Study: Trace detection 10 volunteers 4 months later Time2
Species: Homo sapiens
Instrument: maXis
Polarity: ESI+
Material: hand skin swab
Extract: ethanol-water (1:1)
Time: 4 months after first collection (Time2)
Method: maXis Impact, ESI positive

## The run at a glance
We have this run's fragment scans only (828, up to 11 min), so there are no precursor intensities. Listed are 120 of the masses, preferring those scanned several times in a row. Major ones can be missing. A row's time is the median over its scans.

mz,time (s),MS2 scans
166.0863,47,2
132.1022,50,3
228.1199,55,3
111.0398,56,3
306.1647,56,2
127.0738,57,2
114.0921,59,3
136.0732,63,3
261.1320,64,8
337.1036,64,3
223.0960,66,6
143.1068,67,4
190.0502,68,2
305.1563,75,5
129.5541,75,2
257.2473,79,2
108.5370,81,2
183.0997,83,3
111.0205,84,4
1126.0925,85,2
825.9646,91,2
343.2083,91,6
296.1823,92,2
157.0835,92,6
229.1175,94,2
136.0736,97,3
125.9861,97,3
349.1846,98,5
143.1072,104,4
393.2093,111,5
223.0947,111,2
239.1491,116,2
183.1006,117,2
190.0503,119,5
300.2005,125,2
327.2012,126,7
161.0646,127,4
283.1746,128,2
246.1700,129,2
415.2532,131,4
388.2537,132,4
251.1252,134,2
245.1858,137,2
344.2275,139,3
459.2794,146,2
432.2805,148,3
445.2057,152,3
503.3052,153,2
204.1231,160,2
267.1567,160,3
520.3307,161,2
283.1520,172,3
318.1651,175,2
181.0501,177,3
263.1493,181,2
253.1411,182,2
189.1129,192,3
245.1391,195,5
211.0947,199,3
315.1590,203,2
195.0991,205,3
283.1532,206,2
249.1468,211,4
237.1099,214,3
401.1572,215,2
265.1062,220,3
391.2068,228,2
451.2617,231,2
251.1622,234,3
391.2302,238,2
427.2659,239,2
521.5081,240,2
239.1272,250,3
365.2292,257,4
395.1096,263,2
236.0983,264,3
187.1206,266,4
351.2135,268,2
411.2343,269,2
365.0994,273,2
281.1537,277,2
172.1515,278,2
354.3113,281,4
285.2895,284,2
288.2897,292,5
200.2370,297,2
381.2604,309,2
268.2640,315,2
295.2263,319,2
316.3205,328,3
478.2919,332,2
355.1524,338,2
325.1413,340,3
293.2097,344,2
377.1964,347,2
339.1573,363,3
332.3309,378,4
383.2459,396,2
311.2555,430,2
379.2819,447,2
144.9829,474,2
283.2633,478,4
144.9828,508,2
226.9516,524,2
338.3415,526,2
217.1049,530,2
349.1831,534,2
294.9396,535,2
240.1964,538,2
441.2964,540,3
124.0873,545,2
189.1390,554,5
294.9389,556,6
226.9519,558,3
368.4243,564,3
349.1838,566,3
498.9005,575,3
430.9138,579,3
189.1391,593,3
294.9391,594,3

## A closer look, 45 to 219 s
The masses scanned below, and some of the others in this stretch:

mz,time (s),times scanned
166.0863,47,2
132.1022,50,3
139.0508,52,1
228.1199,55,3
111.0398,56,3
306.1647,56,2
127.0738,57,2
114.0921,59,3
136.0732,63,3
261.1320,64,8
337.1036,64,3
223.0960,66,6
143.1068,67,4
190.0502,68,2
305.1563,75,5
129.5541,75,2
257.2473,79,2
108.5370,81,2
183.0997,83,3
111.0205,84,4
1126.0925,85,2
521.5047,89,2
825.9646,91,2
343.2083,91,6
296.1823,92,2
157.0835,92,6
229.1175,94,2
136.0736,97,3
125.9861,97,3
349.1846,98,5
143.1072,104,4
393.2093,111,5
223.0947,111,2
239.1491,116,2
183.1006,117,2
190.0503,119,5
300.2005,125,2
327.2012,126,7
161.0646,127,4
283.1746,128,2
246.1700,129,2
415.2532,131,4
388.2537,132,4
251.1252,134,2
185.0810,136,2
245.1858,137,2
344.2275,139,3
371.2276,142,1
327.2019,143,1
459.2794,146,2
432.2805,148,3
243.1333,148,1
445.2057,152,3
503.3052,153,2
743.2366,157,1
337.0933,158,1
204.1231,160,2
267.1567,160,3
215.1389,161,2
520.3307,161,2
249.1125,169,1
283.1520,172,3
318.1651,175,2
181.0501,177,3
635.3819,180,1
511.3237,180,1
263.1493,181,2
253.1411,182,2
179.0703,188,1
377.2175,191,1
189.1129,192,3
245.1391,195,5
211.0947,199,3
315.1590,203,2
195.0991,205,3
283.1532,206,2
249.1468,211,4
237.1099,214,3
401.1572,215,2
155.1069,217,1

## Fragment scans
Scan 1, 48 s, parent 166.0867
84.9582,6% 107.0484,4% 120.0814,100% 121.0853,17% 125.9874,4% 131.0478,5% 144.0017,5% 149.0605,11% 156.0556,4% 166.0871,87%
C9H12NO2+; most likely C9H11NO2 as [M+H]+. No structure assigned.
Fragment ions:
  166.0871 = C9H12NO2+ (precursor)
  149.0605 = C9H9O2+ loss of NH3
  131.0478 = C9H7O+ loss of H2O + NH3
  120.0814 = C8H10N+ loss of CH2O2
Possible structures (probability):
  Cinnamic acid, O=C(O)C=Cc1ccccc1 as [M+NH4]+: 10%
  Phenylalanine, NC(Cc1ccccc1)C(=O)O as [M+H]+: 5%
  not listed: 85%

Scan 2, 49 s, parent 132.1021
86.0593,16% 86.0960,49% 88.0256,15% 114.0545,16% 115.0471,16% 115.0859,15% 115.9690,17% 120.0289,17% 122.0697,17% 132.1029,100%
Ion formula C6H14NO2+; adduct and structure open.

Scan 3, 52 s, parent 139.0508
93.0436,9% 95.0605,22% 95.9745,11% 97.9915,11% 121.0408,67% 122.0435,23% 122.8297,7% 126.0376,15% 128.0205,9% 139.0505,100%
C6H7N2O2+; most likely C6H6N2O2 as [M+H]+. No structure assigned.
Fragment ions:
  139.0505 = C6H7N2O2+ (precursor)
  121.0408 = C6H5N2O+ loss of H2O
  95.0605 = C5H7N2+ loss of CO2
  93.0436 = C5H5N2+ loss of CH2O2
Possible structures for C6H6N2O2 [M+H]+ (probability):
  Nicoxamat, O=C(NO)c1cccnc1: 35%
  2-aminonicotinic acid, Nc1ncccc1C(=O)O: 13%
  4-aminonicotinic acid, Nc1ccncc1C(=O)O: 7%
  not listed: 45%

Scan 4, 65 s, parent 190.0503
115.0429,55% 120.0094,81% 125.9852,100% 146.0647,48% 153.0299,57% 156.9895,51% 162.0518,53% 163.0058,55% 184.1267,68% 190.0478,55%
Ion formula probably C10H8NO3+. A better scan would help confirm this. Much of the strong signal is not assigned to this ion.

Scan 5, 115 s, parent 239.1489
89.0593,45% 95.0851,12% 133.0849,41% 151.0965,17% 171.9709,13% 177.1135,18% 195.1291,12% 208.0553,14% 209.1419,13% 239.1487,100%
Tentatively pentaethylene glycol, OCCOCCOCCOCCOCCO or a related isomer (C10H22O6, [M+H]+).

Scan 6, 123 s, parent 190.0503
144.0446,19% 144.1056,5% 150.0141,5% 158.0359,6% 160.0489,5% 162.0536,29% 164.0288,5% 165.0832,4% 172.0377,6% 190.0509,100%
Ion formula C10H8NO3+; adduct and structure open.

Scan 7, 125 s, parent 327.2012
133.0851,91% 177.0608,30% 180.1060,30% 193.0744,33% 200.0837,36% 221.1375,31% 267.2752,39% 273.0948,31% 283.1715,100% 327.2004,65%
Tentatively heptaethylene glycol, OCCOCCOCCOCCOCCOCCOCCO (C14H30O8, [M+H]+). Much of the strong signal is not assigned to this ion.

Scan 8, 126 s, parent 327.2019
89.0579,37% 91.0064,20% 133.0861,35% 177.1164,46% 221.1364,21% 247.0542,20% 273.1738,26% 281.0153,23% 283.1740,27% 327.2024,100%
Ion formula probably C14H31O8+. Much of the strong signal is not assigned to this ion.

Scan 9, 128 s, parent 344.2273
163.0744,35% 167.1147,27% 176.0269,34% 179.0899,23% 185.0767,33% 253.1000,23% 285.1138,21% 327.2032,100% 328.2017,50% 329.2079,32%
Ion formula probably C14H34NO8+. This ion alone may not settle the call. Much of the strong signal is not assigned to this ion.

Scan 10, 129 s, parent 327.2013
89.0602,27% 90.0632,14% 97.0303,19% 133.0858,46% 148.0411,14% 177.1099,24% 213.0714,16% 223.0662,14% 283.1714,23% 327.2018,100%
Tentatively heptaethylene glycol, OCCOCCOCCOCCOCCOCCOCCO (C14H30O8, [M+H]+). Much of the strong signal is not assigned to this ion.

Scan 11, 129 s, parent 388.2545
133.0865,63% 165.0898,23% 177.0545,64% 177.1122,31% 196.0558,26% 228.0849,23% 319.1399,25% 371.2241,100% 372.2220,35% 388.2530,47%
Ion formula probably C16H38NO9+.

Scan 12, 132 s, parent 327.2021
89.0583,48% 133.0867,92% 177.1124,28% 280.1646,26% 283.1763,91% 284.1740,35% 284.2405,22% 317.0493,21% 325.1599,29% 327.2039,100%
Tentatively heptaethylene glycol, OCCOCCOCCOCCOCCOCCOCCO (C14H30O8, [M+H]+). Much of the strong signal is not assigned to this ion.

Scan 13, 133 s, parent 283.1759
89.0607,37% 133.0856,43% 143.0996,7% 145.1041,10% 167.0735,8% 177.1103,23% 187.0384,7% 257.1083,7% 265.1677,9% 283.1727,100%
Tentatively Hexaethylene glycol, OCCOCCOCCOCCOCCOCCO (C12H26O7, [M+H]+).

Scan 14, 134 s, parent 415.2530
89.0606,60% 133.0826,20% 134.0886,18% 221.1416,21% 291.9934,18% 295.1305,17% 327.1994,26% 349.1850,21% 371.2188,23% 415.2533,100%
Ion formula probably C18H39O10+. A better scan would help confirm this. Much of the strong signal is not assigned to this ion.

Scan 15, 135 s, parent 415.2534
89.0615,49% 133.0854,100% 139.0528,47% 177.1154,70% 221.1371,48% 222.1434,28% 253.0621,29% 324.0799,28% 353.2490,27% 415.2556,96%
Ion formula probably C18H39O10+. A better scan would help confirm this. Much of the strong signal is not assigned to this ion.

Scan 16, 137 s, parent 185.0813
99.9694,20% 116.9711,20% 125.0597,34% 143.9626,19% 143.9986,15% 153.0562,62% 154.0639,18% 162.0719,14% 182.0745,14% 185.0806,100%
Ion formula probably C9H13O4+. Much of the strong signal is not assigned to this ion.

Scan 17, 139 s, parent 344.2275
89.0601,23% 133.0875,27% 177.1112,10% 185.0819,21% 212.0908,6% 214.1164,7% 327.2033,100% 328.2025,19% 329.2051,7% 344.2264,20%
Likely heptaethylene glycol, OCCOCCOCCOCCOCCOCCOCCO (C14H30O8, [M+NH4]+). A better scan would help confirm this.
Fragment ions:
  344.2264 = C14H34NO8+ (precursor)
  327.2033 = C14H31O8+ loss of NH3
  185.0819 = C9H13O4+
  177.1112 = C8H17O4+
  133.0875 = C6H13O3+
  89.0601 = C4H9O2+
Possible structures for C14H30O8 [M+NH4]+ (probability):
  heptaethylene glycol, OCCOCCOCCOCCOCCOCCOCCO: 76%
  not listed: 24%

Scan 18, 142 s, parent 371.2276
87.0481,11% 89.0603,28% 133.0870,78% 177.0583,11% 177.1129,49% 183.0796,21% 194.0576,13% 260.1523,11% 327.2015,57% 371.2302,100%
Ion formula C16H35O9+; adduct and structure open.

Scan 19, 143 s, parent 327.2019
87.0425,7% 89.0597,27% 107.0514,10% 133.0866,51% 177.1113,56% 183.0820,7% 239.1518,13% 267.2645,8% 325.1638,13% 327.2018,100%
Comes out with scan 17, and together they fit one molecule, C14H30O8, as [M+NH4]+ there and [M+H]+ here. Tentatively heptaethylene glycol, OCCOCCOCCOCCOCCOCCOCCO (C14H30O8, [M+H]+). Class: Organooxygen compounds.
Fragment ions:
  327.2018 = C14H31O8+ (precursor)
  177.1113 = C8H17O4+
  133.0866 = C6H13O3+
  89.0597 = C4H9O2+
  87.0425 = C4H7O2+
Possible structures for C14H30O8 [M+H]+ (probability):
  heptaethylene glycol, OCCOCCOCCOCCOCCOCCOCCO: 61%
  not listed: 39%

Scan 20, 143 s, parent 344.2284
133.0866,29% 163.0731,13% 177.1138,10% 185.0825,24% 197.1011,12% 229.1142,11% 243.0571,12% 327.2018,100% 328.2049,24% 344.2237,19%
Likely heptaethylene glycol, OCCOCCOCCOCCOCCOCCOCCO (C14H30O8, [M+NH4]+). A better scan would help confirm this.
Fragment ions:
  344.2237 = C14H34NO8+ (precursor)
  327.2018 = C14H31O8+ loss of NH3
  197.1011 = C7H17O6+
  177.1138 = C8H17O4+
  133.0866 = C6H13O3+
Possible structures for C14H30O8 [M+NH4]+ (probability):
  heptaethylene glycol, OCCOCCOCCOCCOCCOCCOCCO: 77%
  not listed: 23%

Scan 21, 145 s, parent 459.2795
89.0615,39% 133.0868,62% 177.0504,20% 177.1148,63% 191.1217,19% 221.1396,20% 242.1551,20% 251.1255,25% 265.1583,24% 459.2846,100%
Ion formula probably C20H43O11+. Much of the strong signal is not assigned to this ion.

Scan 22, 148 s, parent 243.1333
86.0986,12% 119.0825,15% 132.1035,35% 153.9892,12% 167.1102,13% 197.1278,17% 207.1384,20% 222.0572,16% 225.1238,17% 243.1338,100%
Ion formula probably C11H19N2O4+. A better scan would help confirm this.

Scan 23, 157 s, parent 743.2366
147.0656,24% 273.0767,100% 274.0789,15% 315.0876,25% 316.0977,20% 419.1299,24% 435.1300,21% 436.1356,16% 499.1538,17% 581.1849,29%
Ion formula probably C33H43O19+.
Fragment ions:
  581.1849 = C27H33O14+
  419.1299 = C21H23O9+
  315.0876 = C17H15O6+
  273.0767 = C15H13O5+
  147.0656 = C6H11O4+

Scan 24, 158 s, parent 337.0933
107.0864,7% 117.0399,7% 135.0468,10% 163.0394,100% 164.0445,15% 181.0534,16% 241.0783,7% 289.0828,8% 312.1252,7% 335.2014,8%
Ion formula probably C16H17O8+.
Fragment ions:
  163.0394 = C9H7O3+
  107.0864 = C8H11+

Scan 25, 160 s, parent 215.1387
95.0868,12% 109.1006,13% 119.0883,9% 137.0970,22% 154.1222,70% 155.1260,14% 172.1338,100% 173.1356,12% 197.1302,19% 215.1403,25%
C10H19N2O3+; most likely C10H18N2O3 as [M+H]+. No structure assigned.
Fragment ions:
  215.1403 = C10H19N2O3+ (precursor)
  197.1302 = C10H17N2O2+ loss of H2O
  172.1338 = C9H18NO2+ loss of HNCO
  154.1222 = C9H16NO+ loss of CH3NO2
  137.0970 = C9H13O+ loss of CH6N2O2
  109.1006 = C8H13+
  95.0868 = C7H11+
Possible structures for C10H18N2O3 [M+H]+ (probability):
  Dethiobiotin, CC1NC(=O)NC1CCCCCC(=O)O: 37%
  2-[1-[(carbamoylamino)methyl]cyclohexyl]acetic acid, NC(=O)NCC1(CC(=O)O)CCCCC1: 16%
  not listed: 47%

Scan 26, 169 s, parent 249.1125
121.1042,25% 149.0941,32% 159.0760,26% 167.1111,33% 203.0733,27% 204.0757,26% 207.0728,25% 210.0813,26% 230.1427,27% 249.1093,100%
Ion formula probably C14H17O4+. A better scan would help confirm this. Much of the strong signal is not assigned to this ion.

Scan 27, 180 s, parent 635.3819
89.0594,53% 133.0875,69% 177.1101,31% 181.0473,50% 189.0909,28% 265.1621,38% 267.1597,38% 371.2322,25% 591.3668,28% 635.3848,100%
Likely HO-PEG14-OH, OCCOCCOCCOCCOCCOCCOCCOCCOCCOCCOCCOCCOCCOCCO (C28H58O15, [M+H]+).

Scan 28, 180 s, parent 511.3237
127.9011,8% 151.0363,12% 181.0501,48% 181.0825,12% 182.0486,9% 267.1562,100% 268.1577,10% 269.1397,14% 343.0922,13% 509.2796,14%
Ion formula C26H48NaO8+; adduct and structure open. A better scan would help confirm this.
Fragment ions:
  269.1397 = C14H21O5+
  181.0825 = C8H14NaO3+
  181.0501 = C9H9O4+
  151.0363 = C6H8NaO3+

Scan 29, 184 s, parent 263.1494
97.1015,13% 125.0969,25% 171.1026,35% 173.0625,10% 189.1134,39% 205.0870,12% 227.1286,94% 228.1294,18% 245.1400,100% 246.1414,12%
C12H23O6+; most likely C12H22O6 as [M+H]+. No structure assigned. Class: Hydroxy acids and derivatives.
Fragment ions:
  245.1400 = C12H21O5+ loss of H2O
  227.1286 = C12H19O4+ loss of 2 H2O
  189.1134 = C9H17O4+ loss of C3H6O2
  171.1026 = C9H15O3+ loss of C3H8O3
  125.0969 = C8H13O+
  97.1015 = C7H13+

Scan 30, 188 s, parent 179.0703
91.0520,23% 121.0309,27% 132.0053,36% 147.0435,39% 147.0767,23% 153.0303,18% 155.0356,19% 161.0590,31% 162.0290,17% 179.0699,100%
C10H11O3+; most likely C10H10O3 as [M+H]+. No structure assigned. Much of the strong signal is not assigned to this ion.

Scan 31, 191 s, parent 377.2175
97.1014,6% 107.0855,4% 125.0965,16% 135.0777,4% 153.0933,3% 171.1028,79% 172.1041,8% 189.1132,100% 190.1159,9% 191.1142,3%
Ion formula C18H33O8+; adduct and structure open. Class: Fatty Acyls.
Fragment ions:
  189.1132 = C9H17O4+
  171.1028 = C9H15O3+
  125.0965 = C8H13O+
  97.1014 = C7H13+

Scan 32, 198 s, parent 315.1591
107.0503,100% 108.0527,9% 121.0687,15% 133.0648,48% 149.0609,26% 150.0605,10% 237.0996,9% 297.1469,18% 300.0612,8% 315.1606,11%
Ion formula C19H23O4+; adduct and structure open.
Fragment ions:
  315.1606 = C19H23O4+ (precursor)
  297.1469 = C19H21O3+ loss of H2O
  149.0609 = C9H9O2+
  133.0648 = C9H9O+
  107.0503 = C7H7O+
Possible structures for C19H22O4 [M+H]+ (probability):
  Platyphyllonol, O=C(CCc1ccc(O)cc1)CC(O)CCc1ccc(O)cc1: 14%
  not listed: 86%

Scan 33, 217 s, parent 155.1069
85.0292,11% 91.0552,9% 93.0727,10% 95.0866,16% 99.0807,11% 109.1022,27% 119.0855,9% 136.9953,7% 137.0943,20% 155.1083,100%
Ion formula C9H15O2+; adduct and structure open.
Fragment ions:
  155.1083 = C9H15O2+ (precursor)
  137.0943 = C9H13O+ loss of H2O
  119.0855 = C9H11+ loss of 2 H2O
  109.1022 = C8H13+ loss of CH2O2
  99.0807 = C6H11O+ loss of C3H4O
  95.0866 = C7H11+ loss of C2H4O2
  91.0552 = C7H7+
  85.0292 = C4H5O2+ loss of C5H10
Possible structures for C9H14O2 [M+H]+ (probability):
  Octahydrocoumarin, trans-(-)-, O=C1CCC2CCCCC2O1: 11%
  5-(3-methylbut-2-enyl)oxolan-2-one, CC(C)=CCC1CCC(=O)O1: 5%
  6-but-3-enyloxan-2-one, C=CCCC1CCCC(=O)O1: 5%
  not listed: 79%

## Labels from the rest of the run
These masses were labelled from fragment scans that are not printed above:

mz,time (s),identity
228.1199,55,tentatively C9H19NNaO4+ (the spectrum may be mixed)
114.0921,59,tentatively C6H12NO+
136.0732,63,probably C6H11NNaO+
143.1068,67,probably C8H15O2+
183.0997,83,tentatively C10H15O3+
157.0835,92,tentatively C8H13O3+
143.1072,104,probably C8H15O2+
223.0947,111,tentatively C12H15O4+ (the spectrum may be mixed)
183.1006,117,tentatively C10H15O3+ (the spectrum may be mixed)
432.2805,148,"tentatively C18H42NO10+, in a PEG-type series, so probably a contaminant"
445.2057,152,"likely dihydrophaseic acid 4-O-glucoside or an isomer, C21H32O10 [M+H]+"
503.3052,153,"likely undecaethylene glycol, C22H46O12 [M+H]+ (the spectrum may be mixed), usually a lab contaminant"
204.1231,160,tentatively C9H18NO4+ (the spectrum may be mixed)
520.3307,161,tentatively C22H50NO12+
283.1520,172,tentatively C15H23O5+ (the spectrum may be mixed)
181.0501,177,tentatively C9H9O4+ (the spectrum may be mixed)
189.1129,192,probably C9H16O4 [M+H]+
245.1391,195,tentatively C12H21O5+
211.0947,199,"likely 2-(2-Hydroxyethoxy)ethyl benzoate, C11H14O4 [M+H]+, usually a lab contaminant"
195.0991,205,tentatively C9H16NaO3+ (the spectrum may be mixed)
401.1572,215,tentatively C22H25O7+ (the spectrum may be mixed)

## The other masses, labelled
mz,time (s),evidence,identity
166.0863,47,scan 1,probably C9H11NO2 [M+H]+
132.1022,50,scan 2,probably C6H14NO2+
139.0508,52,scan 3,probably C6H6N2O2 [M+H]+
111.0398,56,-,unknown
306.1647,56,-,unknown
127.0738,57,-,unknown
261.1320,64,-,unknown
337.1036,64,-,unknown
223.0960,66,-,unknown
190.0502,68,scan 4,tentatively C10H8NO3+ (the spectrum may be mixed)
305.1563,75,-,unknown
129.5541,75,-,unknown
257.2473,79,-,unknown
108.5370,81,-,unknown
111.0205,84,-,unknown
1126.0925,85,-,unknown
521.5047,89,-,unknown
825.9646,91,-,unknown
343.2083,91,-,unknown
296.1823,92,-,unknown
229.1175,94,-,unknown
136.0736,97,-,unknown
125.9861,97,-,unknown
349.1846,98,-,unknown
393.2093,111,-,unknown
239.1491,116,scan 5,"tentatively pentaethylene glycol or an isomer, C10H22O6 [M+H]+, usually a lab contaminant"
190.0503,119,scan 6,probably C10H8NO3+
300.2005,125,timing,"probably [M+NH4]+ of the molecule that gives 283.1746 (tentatively Hexaethylene glycol), usually a lab contaminant"
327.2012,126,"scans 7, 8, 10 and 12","tentatively heptaethylene glycol, C14H30O8 [M+H]+ (the spectrum may be mixed), usually a lab contaminant"
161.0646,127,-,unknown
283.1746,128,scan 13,"tentatively Hexaethylene glycol, C12H26O7 [M+H]+, usually a lab contaminant"
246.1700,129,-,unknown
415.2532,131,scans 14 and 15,"tentatively C18H39O10+ (the spectrum may be mixed), in a PEG-type series, so probably a contaminant"
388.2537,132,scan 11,"tentatively C16H38NO9+, in a PEG-type series, so probably a contaminant"
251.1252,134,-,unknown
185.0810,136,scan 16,tentatively C9H13O4+ (the spectrum may be mixed)
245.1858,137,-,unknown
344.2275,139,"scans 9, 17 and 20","likely heptaethylene glycol, C14H30O8 [M+NH4]+, usually a lab contaminant"
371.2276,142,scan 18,"probably C16H35O9+, in a PEG-type series, so probably a contaminant"
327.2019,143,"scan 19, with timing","probably [M+H]+ of the molecule that gives 344.2275 (likely heptaethylene glycol), usually a lab contaminant"
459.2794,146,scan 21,"tentatively C20H43O11+ (the spectrum may be mixed), in a PEG-type series, so probably a contaminant"
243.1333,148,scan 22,tentatively C11H19N2O4+
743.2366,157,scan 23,tentatively C33H43O19+
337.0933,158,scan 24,tentatively C16H17O8+
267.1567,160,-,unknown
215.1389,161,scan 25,probably C10H18N2O3 [M+H]+
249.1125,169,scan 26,tentatively C14H17O4+ (the spectrum may be mixed)
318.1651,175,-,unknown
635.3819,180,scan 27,"likely HO-PEG14-OH, C28H58O15 [M+H]+, usually a lab contaminant"
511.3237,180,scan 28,probably C26H48NaO8+
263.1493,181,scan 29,probably C12H22O6 [M+H]+
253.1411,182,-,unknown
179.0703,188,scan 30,probably C10H10O3 [M+H]+ (the spectrum may be mixed)
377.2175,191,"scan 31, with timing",probably [2M+H]+ of the molecule that gives 189.1129 (C9H16O4)
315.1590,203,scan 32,C19H23O4+
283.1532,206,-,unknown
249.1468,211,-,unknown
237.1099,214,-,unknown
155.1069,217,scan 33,C9H15O2+

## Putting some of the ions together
- At 128 s, 2 masses probably come from one molecule, tentatively Hexaethylene glycol (C12H26O7), usually a lab contaminant: 283.1746 [M+H]+ and 300.2005 [M+NH4]+.
- At 139 s, 2 masses probably come from one molecule, likely heptaethylene glycol (C14H30O8), usually a lab contaminant: 344.2275 [M+NH4]+ and 327.2019 [M+H]+.
- At 192 s, 2 masses probably come from one molecule, C9H16O4: 189.1129 [M+H]+ and 377.2175 [2M+H]+.